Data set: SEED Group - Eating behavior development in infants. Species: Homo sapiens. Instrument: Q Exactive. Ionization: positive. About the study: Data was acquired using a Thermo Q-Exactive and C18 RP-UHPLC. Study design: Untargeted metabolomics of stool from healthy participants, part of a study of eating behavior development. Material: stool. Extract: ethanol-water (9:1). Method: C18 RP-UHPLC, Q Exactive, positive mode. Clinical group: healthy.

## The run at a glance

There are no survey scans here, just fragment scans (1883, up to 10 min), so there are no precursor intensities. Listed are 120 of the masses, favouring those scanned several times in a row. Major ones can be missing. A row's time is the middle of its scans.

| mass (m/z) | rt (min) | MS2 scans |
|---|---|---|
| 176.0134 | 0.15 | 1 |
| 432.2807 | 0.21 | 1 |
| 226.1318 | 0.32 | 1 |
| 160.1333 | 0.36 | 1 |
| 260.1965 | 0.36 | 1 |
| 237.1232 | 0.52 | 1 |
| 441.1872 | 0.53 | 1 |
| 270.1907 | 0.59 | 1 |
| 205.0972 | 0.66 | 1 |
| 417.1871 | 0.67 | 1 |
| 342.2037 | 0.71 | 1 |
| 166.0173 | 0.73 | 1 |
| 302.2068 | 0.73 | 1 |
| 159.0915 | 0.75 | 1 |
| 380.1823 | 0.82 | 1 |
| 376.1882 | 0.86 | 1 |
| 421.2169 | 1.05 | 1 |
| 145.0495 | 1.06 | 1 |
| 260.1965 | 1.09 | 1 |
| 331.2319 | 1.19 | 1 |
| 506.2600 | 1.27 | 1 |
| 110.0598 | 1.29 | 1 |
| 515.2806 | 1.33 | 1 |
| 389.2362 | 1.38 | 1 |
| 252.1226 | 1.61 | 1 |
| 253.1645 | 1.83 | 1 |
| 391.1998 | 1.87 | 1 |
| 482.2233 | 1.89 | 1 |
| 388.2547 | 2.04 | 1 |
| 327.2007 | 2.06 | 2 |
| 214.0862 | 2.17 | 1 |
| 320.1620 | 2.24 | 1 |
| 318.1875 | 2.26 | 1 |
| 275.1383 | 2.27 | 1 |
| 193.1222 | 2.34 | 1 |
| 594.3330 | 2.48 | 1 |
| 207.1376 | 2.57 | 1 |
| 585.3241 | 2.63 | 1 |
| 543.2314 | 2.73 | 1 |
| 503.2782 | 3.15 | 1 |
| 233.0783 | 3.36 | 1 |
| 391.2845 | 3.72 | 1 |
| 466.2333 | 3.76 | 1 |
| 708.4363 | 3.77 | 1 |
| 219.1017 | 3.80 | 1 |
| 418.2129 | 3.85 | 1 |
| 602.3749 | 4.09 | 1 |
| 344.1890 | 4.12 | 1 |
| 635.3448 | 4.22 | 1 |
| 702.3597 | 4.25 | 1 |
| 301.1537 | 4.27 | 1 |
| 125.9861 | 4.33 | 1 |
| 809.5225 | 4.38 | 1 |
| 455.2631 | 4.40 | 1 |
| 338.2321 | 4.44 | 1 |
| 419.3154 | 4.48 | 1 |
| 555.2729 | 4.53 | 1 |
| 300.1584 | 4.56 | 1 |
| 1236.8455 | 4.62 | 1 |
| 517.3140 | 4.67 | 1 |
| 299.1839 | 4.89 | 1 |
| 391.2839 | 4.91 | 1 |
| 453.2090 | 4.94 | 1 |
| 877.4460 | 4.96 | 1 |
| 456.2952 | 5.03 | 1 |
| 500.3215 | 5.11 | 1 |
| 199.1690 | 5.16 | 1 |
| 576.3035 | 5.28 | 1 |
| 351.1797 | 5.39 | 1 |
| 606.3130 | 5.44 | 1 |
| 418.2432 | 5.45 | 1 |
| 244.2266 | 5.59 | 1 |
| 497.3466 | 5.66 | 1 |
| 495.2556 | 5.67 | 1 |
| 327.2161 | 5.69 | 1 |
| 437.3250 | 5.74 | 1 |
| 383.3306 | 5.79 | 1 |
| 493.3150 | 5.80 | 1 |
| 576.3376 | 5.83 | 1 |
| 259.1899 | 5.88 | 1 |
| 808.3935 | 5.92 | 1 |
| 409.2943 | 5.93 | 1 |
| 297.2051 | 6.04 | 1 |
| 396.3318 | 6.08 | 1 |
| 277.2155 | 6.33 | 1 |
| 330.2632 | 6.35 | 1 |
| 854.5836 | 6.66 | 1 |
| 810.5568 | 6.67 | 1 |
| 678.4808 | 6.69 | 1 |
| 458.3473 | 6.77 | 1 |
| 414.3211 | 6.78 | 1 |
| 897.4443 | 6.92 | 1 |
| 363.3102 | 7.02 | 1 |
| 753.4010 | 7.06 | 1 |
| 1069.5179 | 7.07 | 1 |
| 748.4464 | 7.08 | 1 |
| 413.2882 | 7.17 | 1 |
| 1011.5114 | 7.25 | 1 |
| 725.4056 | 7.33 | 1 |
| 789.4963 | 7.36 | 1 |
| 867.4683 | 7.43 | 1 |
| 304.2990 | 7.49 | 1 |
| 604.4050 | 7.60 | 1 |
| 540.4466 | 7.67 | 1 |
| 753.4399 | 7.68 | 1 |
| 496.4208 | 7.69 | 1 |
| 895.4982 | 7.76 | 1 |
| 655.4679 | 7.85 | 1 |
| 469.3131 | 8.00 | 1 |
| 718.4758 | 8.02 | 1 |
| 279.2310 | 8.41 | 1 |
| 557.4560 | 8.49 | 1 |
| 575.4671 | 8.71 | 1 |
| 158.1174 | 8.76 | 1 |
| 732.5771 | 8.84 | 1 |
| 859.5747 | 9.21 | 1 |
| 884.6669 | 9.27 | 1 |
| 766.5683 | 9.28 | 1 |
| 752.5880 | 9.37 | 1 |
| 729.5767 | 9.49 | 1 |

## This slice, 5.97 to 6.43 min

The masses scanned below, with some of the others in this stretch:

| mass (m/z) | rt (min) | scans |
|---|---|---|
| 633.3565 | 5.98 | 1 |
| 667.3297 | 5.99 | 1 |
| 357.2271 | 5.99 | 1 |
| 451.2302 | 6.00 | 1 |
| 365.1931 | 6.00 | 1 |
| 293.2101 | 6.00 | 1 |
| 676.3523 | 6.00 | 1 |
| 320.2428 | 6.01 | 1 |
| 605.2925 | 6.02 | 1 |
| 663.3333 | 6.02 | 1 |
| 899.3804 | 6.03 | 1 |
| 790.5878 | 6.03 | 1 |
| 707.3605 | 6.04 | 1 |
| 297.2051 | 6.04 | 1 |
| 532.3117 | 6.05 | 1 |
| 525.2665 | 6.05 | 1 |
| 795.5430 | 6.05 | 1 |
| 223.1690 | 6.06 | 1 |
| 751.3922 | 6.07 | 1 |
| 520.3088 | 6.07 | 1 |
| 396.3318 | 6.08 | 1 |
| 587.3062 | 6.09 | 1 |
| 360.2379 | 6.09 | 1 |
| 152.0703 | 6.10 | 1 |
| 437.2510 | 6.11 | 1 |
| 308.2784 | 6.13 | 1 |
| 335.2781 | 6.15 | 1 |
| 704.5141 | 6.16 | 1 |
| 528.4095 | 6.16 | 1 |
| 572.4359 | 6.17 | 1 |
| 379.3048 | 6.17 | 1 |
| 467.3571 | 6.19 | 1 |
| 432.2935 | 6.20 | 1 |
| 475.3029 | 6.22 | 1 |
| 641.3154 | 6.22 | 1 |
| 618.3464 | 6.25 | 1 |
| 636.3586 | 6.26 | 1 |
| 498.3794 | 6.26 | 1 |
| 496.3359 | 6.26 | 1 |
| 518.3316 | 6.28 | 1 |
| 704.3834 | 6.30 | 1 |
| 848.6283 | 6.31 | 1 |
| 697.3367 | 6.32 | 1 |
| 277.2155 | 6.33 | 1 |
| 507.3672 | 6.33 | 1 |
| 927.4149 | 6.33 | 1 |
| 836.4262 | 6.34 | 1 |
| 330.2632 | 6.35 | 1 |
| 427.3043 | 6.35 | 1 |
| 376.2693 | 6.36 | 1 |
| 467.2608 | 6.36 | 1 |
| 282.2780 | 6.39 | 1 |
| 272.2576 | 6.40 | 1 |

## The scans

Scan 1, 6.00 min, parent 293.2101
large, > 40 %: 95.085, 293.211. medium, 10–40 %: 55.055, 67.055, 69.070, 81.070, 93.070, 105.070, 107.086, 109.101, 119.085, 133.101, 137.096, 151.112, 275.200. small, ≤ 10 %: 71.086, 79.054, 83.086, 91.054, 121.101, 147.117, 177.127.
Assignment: Composition C18H29O3+; not identified further. (p = 1.00). Likely class: Fatty Acyls.
Fragment ions: 55.055 C4H7+; 67.055 C5H7+; 69.070 C5H9+; 71.086 C5H11+; 79.054 C6H7+; 81.070 C6H9+; 83.086 C6H11+; 91.054 C7H7+; 93.070 C7H9+; 95.085 C7H11+ (loss of C11H18O3); 105.070 C8H9+ (loss of C10H20O3); 107.086 C8H11+ (loss of C10H18O3); 109.101 C8H13+ (loss of C10H16O3); 119.085 C9H11+ (loss of C9H18O3); 133.101 C10H13+ (loss of C8H16O3); 137.096 C9H13O+ (loss of C9H16O2); 147.117 C11H15+ (loss of C7H14O3); 151.112 C10H15O+ (loss of C8H14O2); 177.127 C12H17O+ (loss of C6H12O2); 275.200 C18H27O2+ (loss of H2O); 293.211 C18H29O3+ precursor

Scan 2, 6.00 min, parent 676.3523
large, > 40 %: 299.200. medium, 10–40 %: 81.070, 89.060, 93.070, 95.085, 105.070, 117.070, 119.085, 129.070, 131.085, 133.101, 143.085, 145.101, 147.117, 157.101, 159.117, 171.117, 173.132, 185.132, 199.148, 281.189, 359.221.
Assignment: Ranked ion formulas (unconfirmed): C32H54NO14+, score 0.60. If right, neutral C32H50O14, [M+NH4]+. If C32H54NO14+: fragment formulas: 359.221 C22H31O4+, 299.200 C20H27O2+, 281.189 C20H25O+, 199.148 C15H19+, 185.132 C14H17+, 173.132 C13H17+, 171.117 C13H15+, 159.117 C12H15+, 157.101 C12H13+, 147.117 C11H15+, 145.101 C11H13+, 143.085 C11H11+, 133.101 C10H13+, 131.085 C10H11+, 129.070 C10H9+, 119.085 C9H11+, 117.070 C9H9+, 105.070 C8H9+, 95.085 C7H11+, 93.070 C7H9+, 89.060 C4H9O2+, 81.070 C6H9+. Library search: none.

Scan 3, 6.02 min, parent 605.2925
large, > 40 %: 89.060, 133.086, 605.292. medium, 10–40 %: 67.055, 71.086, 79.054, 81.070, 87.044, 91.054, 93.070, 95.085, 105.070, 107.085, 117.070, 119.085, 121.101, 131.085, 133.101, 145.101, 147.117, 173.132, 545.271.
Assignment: Precursor loses C2H4O2 to 545.271. Low-mass fragments fit 173.132 C13H17+, 147.117 C11H15+, 145.101 C11H13+, 133.101 C10H13+, 131.085 C10H11+, 119.085 C9H11+, 117.070 C9H9+, 107.085 C8H11+, 105.070 C8H9+, 95.085 C7H11+, 93.070 C7H9+, 91.054 C7H7+, 89.060 C4H9O2+, 87.044 C4H7O2+, 81.070 C6H9+, 79.054 C6H7+, 71.086 C5H11+, 67.055 C5H7+. Commonly read as 91.054 (benzyl or tropylium), 89.060 (polyethylene glycol unit), though other structures fit. Ranked ion formulas (unconfirmed): C25H50O14P+, score 0.18. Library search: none.

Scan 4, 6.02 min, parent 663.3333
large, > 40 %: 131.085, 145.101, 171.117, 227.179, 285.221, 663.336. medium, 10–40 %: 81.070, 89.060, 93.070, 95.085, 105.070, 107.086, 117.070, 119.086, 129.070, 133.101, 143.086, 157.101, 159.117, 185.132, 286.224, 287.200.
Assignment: Low-mass fragments fit 171.117 C13H15+, 159.117 C12H15+, 157.101 C12H13+, 145.101 C11H13+, 143.086 C11H11+, 133.101 C10H13+, 131.085 C10H11+, 129.070 C10H9+, 119.086 C9H11+, 117.070 C9H9+, 107.086 C8H11+, 105.070 C8H9+, 95.085 C7H11+, 93.070 C7H9+, 89.060 C4H9O2+, 81.070 C6H9+. Commonly read as 89.060 (polyethylene glycol unit), though other structures fit. Ranked ion formulas (unconfirmed): C30H51N2O14+, score 0.19. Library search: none.

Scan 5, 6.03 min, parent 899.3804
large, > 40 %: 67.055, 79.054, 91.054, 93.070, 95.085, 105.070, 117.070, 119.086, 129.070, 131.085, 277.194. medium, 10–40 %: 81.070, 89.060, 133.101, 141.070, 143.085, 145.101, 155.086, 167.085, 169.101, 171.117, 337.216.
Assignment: Low-mass fragments fit 171.117 C13H15+, 169.101 C13H13+, 155.086 C12H11+, 145.101 C11H13+, 143.085 C11H11+, 141.070 C11H9+, 133.101 C10H13+, 131.085 C10H11+, 129.070 C10H9+, 119.086 C9H11+, 117.070 C9H9+, 105.070 C8H9+, 95.085 C7H11+, 93.070 C7H9+, 91.054 C7H7+, 89.060 C4H9O2+, 81.070 C6H9+, 79.054 C6H7+, 67.055 C5H7+. Commonly read as 91.054 (benzyl or tropylium), 89.060 (polyethylene glycol unit), though other structures fit. No confident formula. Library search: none.

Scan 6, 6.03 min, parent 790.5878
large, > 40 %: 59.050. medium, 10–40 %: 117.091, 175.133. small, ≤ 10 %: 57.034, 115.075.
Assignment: [M+NH4]+ of C39H80O14, probably CC(O)COC(C)COC(C)COC(C)COC(C)COC(C)COC(C)COC(C)COC(C)COC(C)COC(C)COC(C)COC(C)CO. (p = 0.77).
Chance of each structure for C39H80O14 [M+NH4]+: CC(O)COC(C)COC(C)COC(C)COC(C)COC(C)COC(C)COC(C)COC(C)COC(C)COC(C)COC(C)COC(C)CO 0.77; none of these 0.23
Fragment ions: 57.034 C3H5O+; 59.050 C3H7O+; 115.075 C6H11O2+; 117.091 C6H13O2+; 175.133 C9H19O3+

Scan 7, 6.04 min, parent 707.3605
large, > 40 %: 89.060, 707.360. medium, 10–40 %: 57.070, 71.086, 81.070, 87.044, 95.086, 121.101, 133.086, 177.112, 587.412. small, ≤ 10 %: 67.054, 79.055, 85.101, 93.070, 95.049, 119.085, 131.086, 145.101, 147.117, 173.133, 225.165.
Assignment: Low-mass fragments fit 173.133 C13H17+, 147.117 C11H15+, 145.101 C11H13+, 131.086 C10H11+, 119.085 C9H11+, 95.086 C7H11+, 93.070 C7H9+, 89.060 C4H9O2+, 87.044 C4H7O2+, 85.101 C6H13+, 81.070 C6H9+, 79.055 C6H7+, 71.086 C5H11+, 67.054 C5H7+, 57.070 C4H9+. Commonly read as 89.060 (polyethylene glycol unit), though other structures fit. Ranked ion formulas (unconfirmed): C37H55O13+, score 0.28; C35H56NaO13+, score 0.13. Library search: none.

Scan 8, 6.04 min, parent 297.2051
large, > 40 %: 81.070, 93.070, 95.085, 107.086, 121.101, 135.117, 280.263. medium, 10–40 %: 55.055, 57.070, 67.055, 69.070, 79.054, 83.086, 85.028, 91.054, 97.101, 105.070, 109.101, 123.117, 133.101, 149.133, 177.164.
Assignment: Level 3: related to FA 20:3;O2, with -C3H6 (-42.0470 Da). (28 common, 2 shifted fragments) Likely C17H28O4, observed as [M+H]+. Most simply C3H6 fewer (shorter chain), position undetermined. Treat the relationship as a lead only.
Fragment ions: 55.055 C4H7+; 57.070 C4H9+; 67.055 C5H7+; 69.070 C5H9+; 79.054 C6H7+; 81.070 C6H9+; 83.086 C6H11+; 85.028 C4H5O2+; 91.054 C7H7+; 93.070 C7H9+; 95.085 C7H11+; 97.101 C7H13+; 105.070 C8H9+ (loss of C9H20O4); 107.086 C8H11+ (loss of C9H18O4); 109.101 C8H13+ (loss of C9H16O4); 123.117 C9H15+ (loss of C8H14O4); 133.101 C10H13+ (loss of C7H16O4); 135.117 C10H15+ (loss of C7H14O4); 149.133 C11H17+ (loss of C6H12O4); 177.164 C13H21+ (loss of C4H8O4)

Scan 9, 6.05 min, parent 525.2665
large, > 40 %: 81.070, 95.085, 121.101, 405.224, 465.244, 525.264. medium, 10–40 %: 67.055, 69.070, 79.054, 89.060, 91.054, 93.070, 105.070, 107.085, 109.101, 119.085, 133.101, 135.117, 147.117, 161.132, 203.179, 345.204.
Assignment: Precursor loses C2H4O2 to 465.244, C6H12O6 to 345.204. Low-mass fragments fit 161.132 C12H17+, 147.117 C11H15+, 135.117 C10H15+, 133.101 C10H13+, 119.085 C9H11+, 109.101 C8H13+, 107.085 C8H11+, 105.070 C8H9+, 95.085 C7H11+, 93.070 C7H9+, 91.054 C7H7+, 89.060 C4H9O2+, 81.070 C6H9+, 79.054 C6H7+, 69.070 C5H9+, 67.055 C5H7+. Commonly read as 91.054 (benzyl or tropylium), 89.060 (polyethylene glycol unit), though other structures fit. Ranked ion formulas (unconfirmed): C22H41N2O12+, score 0.16. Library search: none.

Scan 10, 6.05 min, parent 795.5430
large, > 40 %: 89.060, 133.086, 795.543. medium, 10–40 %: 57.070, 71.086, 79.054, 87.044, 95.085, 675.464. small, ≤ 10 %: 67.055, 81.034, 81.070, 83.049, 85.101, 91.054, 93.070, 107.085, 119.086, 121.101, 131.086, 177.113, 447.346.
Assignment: Elutes with scan 6, and the two masses fit one molecule, C39H80O14, as [M+NH4]+ there and [M+Na]+ here. [M+Na]+ of C39H80O14, probably CC(O)COC(C)COC(C)COC(C)COC(C)COC(C)COC(C)COC(C)COC(C)COC(C)COC(C)COC(C)COC(C)CO. Another ion of the same compound would help confirm this. (p = 0.72).
Fragment ions: 57.070 C4H9+; 67.055 C5H7+; 71.086 C5H11+; 79.054 C6H7+; 81.034 C5H5O+; 81.070 C6H9+; 83.049 C5H7O+; 85.101 C6H13+; 87.044 C4H7O2+; 89.060 C4H9O2+ (piece *COC(C)CO); 91.054 C7H7+; 93.070 C7H9+; 95.085 C7H11+; 107.085 C8H11+; 119.086 C9H11+; 131.086 C10H11+; 133.086 C6H13O3+; 177.113 C8H17O4+; 795.543 C39H80NaO14+ precursor

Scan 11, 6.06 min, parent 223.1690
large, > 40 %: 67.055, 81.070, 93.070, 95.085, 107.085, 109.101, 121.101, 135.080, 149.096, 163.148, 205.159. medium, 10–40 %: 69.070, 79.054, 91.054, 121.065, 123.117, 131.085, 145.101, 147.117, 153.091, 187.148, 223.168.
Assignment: Composition C14H23O2+; not identified further. (p = 1.00).
Fragment ions: 67.055 C5H7+ (loss of C9H16O2); 69.070 C5H9+ (loss of C9H14O2); 79.054 C6H7+ (loss of C8H16O2); 81.070 C6H9+ (loss of C8H14O2); 91.054 C7H7+ (loss of C7H16O2); 93.070 C7H9+ (loss of C7H14O2); 95.085 C7H11+ (loss of C7H12O2); 107.085 C8H11+ (loss of C6H12O2); 109.101 C8H13+ (loss of C6H10O2); 121.065 C8H9O+ (loss of C6H14O); 123.117 C9H15+ (loss of C5H8O2); 135.080 C9H11O+ (loss of C5H12O); 145.101 C11H13+; 147.117 C11H15+ (loss of C3H8O2); 149.096 C10H13O+ (loss of C4H10O); 153.091 C9H13O2+ (loss of C5H10); 163.148 C12H19+ (loss of C2H4O2); 187.148 C14H19+ (loss of 2 H2O); 205.159 C14H21O+ (loss of H2O); 223.168 C14H23O2+ precursor

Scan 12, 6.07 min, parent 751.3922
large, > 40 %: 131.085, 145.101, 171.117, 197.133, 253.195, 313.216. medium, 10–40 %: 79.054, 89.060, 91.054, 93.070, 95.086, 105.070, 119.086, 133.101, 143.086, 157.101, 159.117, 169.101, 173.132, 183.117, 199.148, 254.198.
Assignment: Low-mass fragments fit 173.132 C13H17+, 171.117 C13H15+, 169.101 C13H13+, 159.117 C12H15+, 157.101 C12H13+, 145.101 C11H13+, 143.086 C11H11+, 133.101 C10H13+, 131.085 C10H11+, 119.086 C9H11+, 105.070 C8H9+, 95.086 C7H11+, 93.070 C7H9+, 91.054 C7H7+, 89.060 C4H9O2+, 79.054 C6H7+. Commonly read as 91.054 (benzyl or tropylium), 89.060 (polyethylene glycol unit), though other structures fit. Ranked ion formulas (unconfirmed): C39H59O14+, score 0.09. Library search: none.

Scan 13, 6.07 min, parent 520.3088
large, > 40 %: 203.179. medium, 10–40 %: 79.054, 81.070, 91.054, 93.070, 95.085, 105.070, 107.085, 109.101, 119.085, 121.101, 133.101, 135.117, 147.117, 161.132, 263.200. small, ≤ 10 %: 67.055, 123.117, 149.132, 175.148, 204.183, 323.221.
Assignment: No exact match. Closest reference: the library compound, CC(=CCC(COC1OC(CO)C(O)C(O)C1O)C(C)C(=O)O)CC1CC(C)C(=O)O1 ([M+NH4]+ 464.2490), shifted by +56.0626 (+C4H8). 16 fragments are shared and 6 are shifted. Likely C25H42O10, observed as [M+NH4]+. The link is tentative.
Fragment ions: 67.055 C5H7+; 79.054 C6H7+; 81.070 C6H9+; 91.054 C7H7+; 93.070 C7H9+; 95.085 C7H11+; 105.070 C8H9+; 107.085 C8H11+; 109.101 C8H13+; 119.085 C9H11+; 123.117 C9H15+; 133.101 C10H13+; 135.117 C10H15+; 147.117 C11H15+; 149.132 C11H17+; 161.132 C12H17+; 175.148 C13H19+; 203.179 C15H23+

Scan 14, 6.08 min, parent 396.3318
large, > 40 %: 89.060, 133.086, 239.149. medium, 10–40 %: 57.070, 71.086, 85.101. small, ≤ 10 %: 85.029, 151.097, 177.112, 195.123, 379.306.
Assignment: [M+NH4]+ of C20H42O6; a weak lead is 2-[2-[2-[2-(2-decoxyethoxy)ethoxy]ethoxy]ethoxy]ethanol, CCCCCCCCCCOCCOCCOCCOCCOCCO or something close to it. (p = 0.51).
Fragment ions: 57.070 C4H9+; 71.086 C5H11+; 85.029 C4H5O2+; 85.101 C6H13+; 89.060 C4H9O2+; 133.086 C6H13O3+; 151.097 C6H15O4+; 177.112 C8H17O4+; 195.123 C8H19O5+; 239.149 C10H23O6+ (loss of C10H23N); 379.306 C20H43O6+ (loss of NH3)

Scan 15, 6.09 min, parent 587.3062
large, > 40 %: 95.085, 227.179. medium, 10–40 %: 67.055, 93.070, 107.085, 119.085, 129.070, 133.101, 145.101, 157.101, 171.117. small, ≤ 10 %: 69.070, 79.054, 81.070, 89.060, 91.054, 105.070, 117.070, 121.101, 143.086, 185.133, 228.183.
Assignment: Best ion formula, uncertain: C29H47O12+. (p = 0.59).
Fragment ions: 67.055 C5H7+; 69.070 C5H9+; 79.054 C6H7+; 81.070 C6H9+; 89.060 C4H9O2+; 91.054 C7H7+; 93.070 C7H9+; 95.085 C7H11+; 105.070 C8H9+; 107.085 C8H11+; 117.070 C9H9+; 119.085 C9H11+; 129.070 C10H9+; 133.101 C10H13+; 143.086 C11H11+; 145.101 C11H13+; 157.101 C12H13+; 171.117 C13H15+; 185.133 C14H17+; 227.179 C17H23+

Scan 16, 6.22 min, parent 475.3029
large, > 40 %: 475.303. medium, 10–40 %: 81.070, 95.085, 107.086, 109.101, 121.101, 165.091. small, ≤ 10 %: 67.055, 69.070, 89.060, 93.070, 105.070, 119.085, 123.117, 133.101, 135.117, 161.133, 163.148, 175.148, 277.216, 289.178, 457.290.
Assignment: Ranked ion formulas (unconfirmed): C28H43O6+, score 0.72; C26H44NaO6+, score 0.12. If C28H43O6+: assigned ions: 277.216 C18H29O2+, 175.148 C13H19+, 165.091 C10H13O2+, 163.148 C12H19+, 161.133 C12H17+, 135.117 C10H15+, 133.101 C10H13+, 123.117 C9H15+, 119.085 C9H11+, 109.101 C8H13+, 107.086 C8H11+, 105.070 C8H9+, 95.085 C7H11+, 93.070 C7H9+, 81.070 C6H9+, 69.070 C5H9+, 67.055 C5H7+. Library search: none.

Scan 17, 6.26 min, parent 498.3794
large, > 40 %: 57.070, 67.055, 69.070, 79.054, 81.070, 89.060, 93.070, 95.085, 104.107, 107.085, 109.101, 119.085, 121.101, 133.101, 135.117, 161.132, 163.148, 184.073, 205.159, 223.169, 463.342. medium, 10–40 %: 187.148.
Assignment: Precursor loses H2O + NH3 to 463.342. Ranked ion formulas (unconfirmed): C28H52NO6+, score 0.58. If C28H52NO6+: fragments: 463.342 C28H47O5+, 223.169 C14H23O2+, 205.159 C14H21O+, 187.148 C14H19+, 163.148 C12H19+, 161.132 C12H17+, 135.117 C10H15+, 133.101 C10H13+, 119.085 C9H11+, 109.101 C8H13+, 107.085 C8H11+, 95.085 C7H11+, 93.070 C7H9+, 81.070 C6H9+, 79.054 C6H7+, 69.070 C5H9+, 67.055 C5H7+, 57.070 C4H9+. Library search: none.

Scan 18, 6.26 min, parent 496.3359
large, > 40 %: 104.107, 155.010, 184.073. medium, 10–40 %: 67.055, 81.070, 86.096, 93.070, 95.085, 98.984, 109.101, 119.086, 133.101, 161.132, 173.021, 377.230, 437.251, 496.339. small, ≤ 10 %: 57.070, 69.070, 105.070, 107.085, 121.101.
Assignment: Composition C24H51NO7P+; not identified further. (p = 1.00).
Fragment ions: 57.070 C4H9+; 67.055 C5H7+; 69.070 C5H9+; 81.070 C6H9+; 86.096 C5H12N+; 93.070 C7H9+; 95.085 C7H11+; 98.984 H4O4P+; 104.107 C5H14NO+; 105.070 C8H9+; 107.085 C8H11+; 109.101 C8H13+; 119.086 C9H11+; 133.101 C10H13+; 155.010 C3H8O5P+; 161.132 C12H17+; 173.021 C3H10O6P+; 184.073 C5H15NO4P+; 496.339 C24H51NO7P+ precursor

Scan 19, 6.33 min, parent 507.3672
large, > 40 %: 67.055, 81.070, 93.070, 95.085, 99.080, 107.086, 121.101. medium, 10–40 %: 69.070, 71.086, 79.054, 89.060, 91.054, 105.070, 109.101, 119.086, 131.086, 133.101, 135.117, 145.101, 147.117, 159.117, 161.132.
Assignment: Composition C30H51O6+; not identified further. (p = 1.00).
Fragment ions: 67.055 C5H7+; 69.070 C5H9+; 71.086 C5H11+; 79.054 C6H7+; 81.070 C6H9+; 91.054 C7H7+; 93.070 C7H9+; 95.085 C7H11+; 99.080 C6H11O+; 105.070 C8H9+; 107.086 C8H11+; 109.101 C8H13+; 119.086 C9H11+; 131.086 C10H11+; 133.101 C10H13+; 135.117 C10H15+; 145.101 C11H13+; 147.117 C11H15+; 159.117 C12H15+; 161.132 C12H17+

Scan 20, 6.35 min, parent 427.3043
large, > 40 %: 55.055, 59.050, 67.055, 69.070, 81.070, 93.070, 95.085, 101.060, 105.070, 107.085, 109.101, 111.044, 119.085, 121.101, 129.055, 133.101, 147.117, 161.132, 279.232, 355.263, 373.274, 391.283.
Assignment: Best ion formula, uncertain: C24H43O6+. (p = 0.57).
Fragment ions: 55.055 C4H7+; 59.050 C3H7O+; 67.055 C5H7+; 69.070 C5H9+; 81.070 C6H9+; 93.070 C7H9+; 95.085 C7H11+; 101.060 C5H9O2+; 105.070 C8H9+; 107.085 C8H11+; 109.101 C8H13+; 111.044 C6H7O2+; 119.085 C9H11+; 129.055 C6H9O3+; 133.101 C10H13+; 147.117 C11H15+; 161.132 C12H17+; 279.232 C18H31O2+ (loss of C6H12O4); 355.263 C24H35O2+; 373.274 C24H37O3+ (loss of 3 H2O); 391.283 C24H39O4+ (loss of 2 H2O)

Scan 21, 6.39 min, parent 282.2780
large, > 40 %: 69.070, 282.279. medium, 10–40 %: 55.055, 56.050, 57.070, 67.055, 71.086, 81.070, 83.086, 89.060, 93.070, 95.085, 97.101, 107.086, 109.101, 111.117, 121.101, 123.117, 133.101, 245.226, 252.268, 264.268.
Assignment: Composition C18H36NO+; not identified further. (p = 1.00).
Fragment ions: 55.055 C4H7+; 56.050 C3H6N+; 57.070 C4H9+; 67.055 C5H7+; 69.070 C5H9+; 71.086 C5H11+; 81.070 C6H9+; 83.086 C6H11+ (loss of C12H25NO); 93.070 C7H9+; 95.085 C7H11+ (loss of C11H25NO); 97.101 C7H13+ (loss of C11H23NO); 107.086 C8H11+; 109.101 C8H13+ (loss of C10H23NO); 111.117 C8H15+ (loss of C10H21NO); 123.117 C9H15+ (loss of C9H21NO); 133.101 C10H13+; 252.268 C17H34N+ (loss of CH2O); 264.268 C18H34N+ (loss of H2O); 282.279 C18H36NO+ precursor

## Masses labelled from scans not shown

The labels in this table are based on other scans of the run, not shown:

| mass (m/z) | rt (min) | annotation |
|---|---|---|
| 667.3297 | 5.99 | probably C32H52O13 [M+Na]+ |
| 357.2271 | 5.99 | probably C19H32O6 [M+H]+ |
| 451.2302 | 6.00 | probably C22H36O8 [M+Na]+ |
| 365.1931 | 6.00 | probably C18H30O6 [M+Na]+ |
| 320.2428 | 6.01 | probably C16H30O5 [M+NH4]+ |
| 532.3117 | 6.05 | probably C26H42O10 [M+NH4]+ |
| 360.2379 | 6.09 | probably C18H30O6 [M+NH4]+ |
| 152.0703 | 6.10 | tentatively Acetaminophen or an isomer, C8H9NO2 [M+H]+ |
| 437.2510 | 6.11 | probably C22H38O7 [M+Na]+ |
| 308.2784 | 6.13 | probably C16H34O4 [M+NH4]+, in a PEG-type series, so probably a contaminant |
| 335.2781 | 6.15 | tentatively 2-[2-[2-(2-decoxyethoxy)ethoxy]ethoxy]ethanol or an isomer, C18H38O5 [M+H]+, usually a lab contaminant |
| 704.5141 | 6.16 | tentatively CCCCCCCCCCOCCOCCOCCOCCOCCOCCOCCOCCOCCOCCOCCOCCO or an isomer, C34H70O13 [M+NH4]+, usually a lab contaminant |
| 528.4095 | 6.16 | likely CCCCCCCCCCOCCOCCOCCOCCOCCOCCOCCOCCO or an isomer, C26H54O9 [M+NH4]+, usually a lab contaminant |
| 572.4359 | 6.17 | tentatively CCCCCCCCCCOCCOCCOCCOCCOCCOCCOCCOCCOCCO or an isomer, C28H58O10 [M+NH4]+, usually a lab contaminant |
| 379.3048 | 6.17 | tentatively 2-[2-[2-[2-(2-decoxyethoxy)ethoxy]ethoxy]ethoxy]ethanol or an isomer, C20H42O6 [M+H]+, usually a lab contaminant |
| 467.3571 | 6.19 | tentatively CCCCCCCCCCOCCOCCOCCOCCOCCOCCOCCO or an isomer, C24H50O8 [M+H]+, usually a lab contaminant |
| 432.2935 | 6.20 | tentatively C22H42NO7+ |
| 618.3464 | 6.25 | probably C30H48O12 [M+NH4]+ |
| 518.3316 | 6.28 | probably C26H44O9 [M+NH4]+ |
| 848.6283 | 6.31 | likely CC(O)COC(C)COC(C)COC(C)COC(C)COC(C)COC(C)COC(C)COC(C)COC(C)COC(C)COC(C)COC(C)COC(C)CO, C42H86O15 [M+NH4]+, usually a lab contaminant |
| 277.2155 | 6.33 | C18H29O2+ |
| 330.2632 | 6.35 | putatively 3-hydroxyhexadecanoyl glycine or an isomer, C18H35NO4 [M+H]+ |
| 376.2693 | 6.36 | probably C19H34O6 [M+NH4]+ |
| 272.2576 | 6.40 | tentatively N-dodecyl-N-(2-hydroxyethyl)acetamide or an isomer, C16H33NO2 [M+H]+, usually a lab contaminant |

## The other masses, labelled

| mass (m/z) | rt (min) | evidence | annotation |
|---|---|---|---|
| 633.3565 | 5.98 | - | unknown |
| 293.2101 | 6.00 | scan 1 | C18H29O3+ |
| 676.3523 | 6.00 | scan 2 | unknown |
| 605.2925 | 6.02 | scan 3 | unknown |
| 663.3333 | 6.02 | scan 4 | unknown |
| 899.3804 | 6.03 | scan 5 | unknown |
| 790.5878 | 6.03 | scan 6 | likely CC(O)COC(C)COC(C)COC(C)COC(C)COC(C)COC(C)COC(C)COC(C)COC(C)COC(C)COC(C)COC(C)CO, C39H80O14 [M+NH4]+, usually a lab contaminant |
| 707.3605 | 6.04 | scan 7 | unknown |
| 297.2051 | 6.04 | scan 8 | probably C17H28O4 [M+H]+ |
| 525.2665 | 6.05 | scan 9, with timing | probably [M+Na]+ of the molecule that gives 520.3088 (C25H42O10) |
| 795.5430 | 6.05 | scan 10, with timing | probably [M+Na]+ of the molecule that gives 790.5878 (C39H80O14), usually a lab contaminant |
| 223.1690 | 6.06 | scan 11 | C14H23O2+ |
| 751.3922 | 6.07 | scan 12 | unknown |
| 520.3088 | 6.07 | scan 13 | probably C25H42O10 [M+NH4]+ |
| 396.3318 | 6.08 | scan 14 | tentatively 2-[2-[2-[2-(2-decoxyethoxy)ethoxy]ethoxy]ethoxy]ethanol or an isomer, C20H42O6 [M+NH4]+, usually a lab contaminant |
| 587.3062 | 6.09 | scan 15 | tentatively C29H47O12+ |
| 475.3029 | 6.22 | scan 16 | unknown |
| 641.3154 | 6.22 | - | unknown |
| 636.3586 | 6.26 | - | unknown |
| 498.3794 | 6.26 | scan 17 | unknown |
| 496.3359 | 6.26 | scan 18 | C24H51NO7P+ |
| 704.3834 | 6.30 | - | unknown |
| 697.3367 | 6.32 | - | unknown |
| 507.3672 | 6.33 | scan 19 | C30H51O6+ |
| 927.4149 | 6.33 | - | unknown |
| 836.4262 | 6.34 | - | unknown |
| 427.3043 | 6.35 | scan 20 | tentatively C24H43O6+ |
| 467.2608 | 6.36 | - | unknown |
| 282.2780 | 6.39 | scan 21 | C18H36NO+ |

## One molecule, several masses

- At 6.03 min, 2 masses probably come from one molecule, likely CC(O)COC(C)COC(C)COC(C)COC(C)COC(C)COC(C)COC(C)COC(C)COC(C)COC(C)COC(C)COC(C)CO (C39H80O14), usually a lab contaminant: 790.5878 [M+NH4]+ and 795.5430 [M+Na]+.
- At 6.07 min, 2 masses probably come from one molecule, C25H42O10: 520.3088 [M+NH4]+ and 525.2665 [M+Na]+.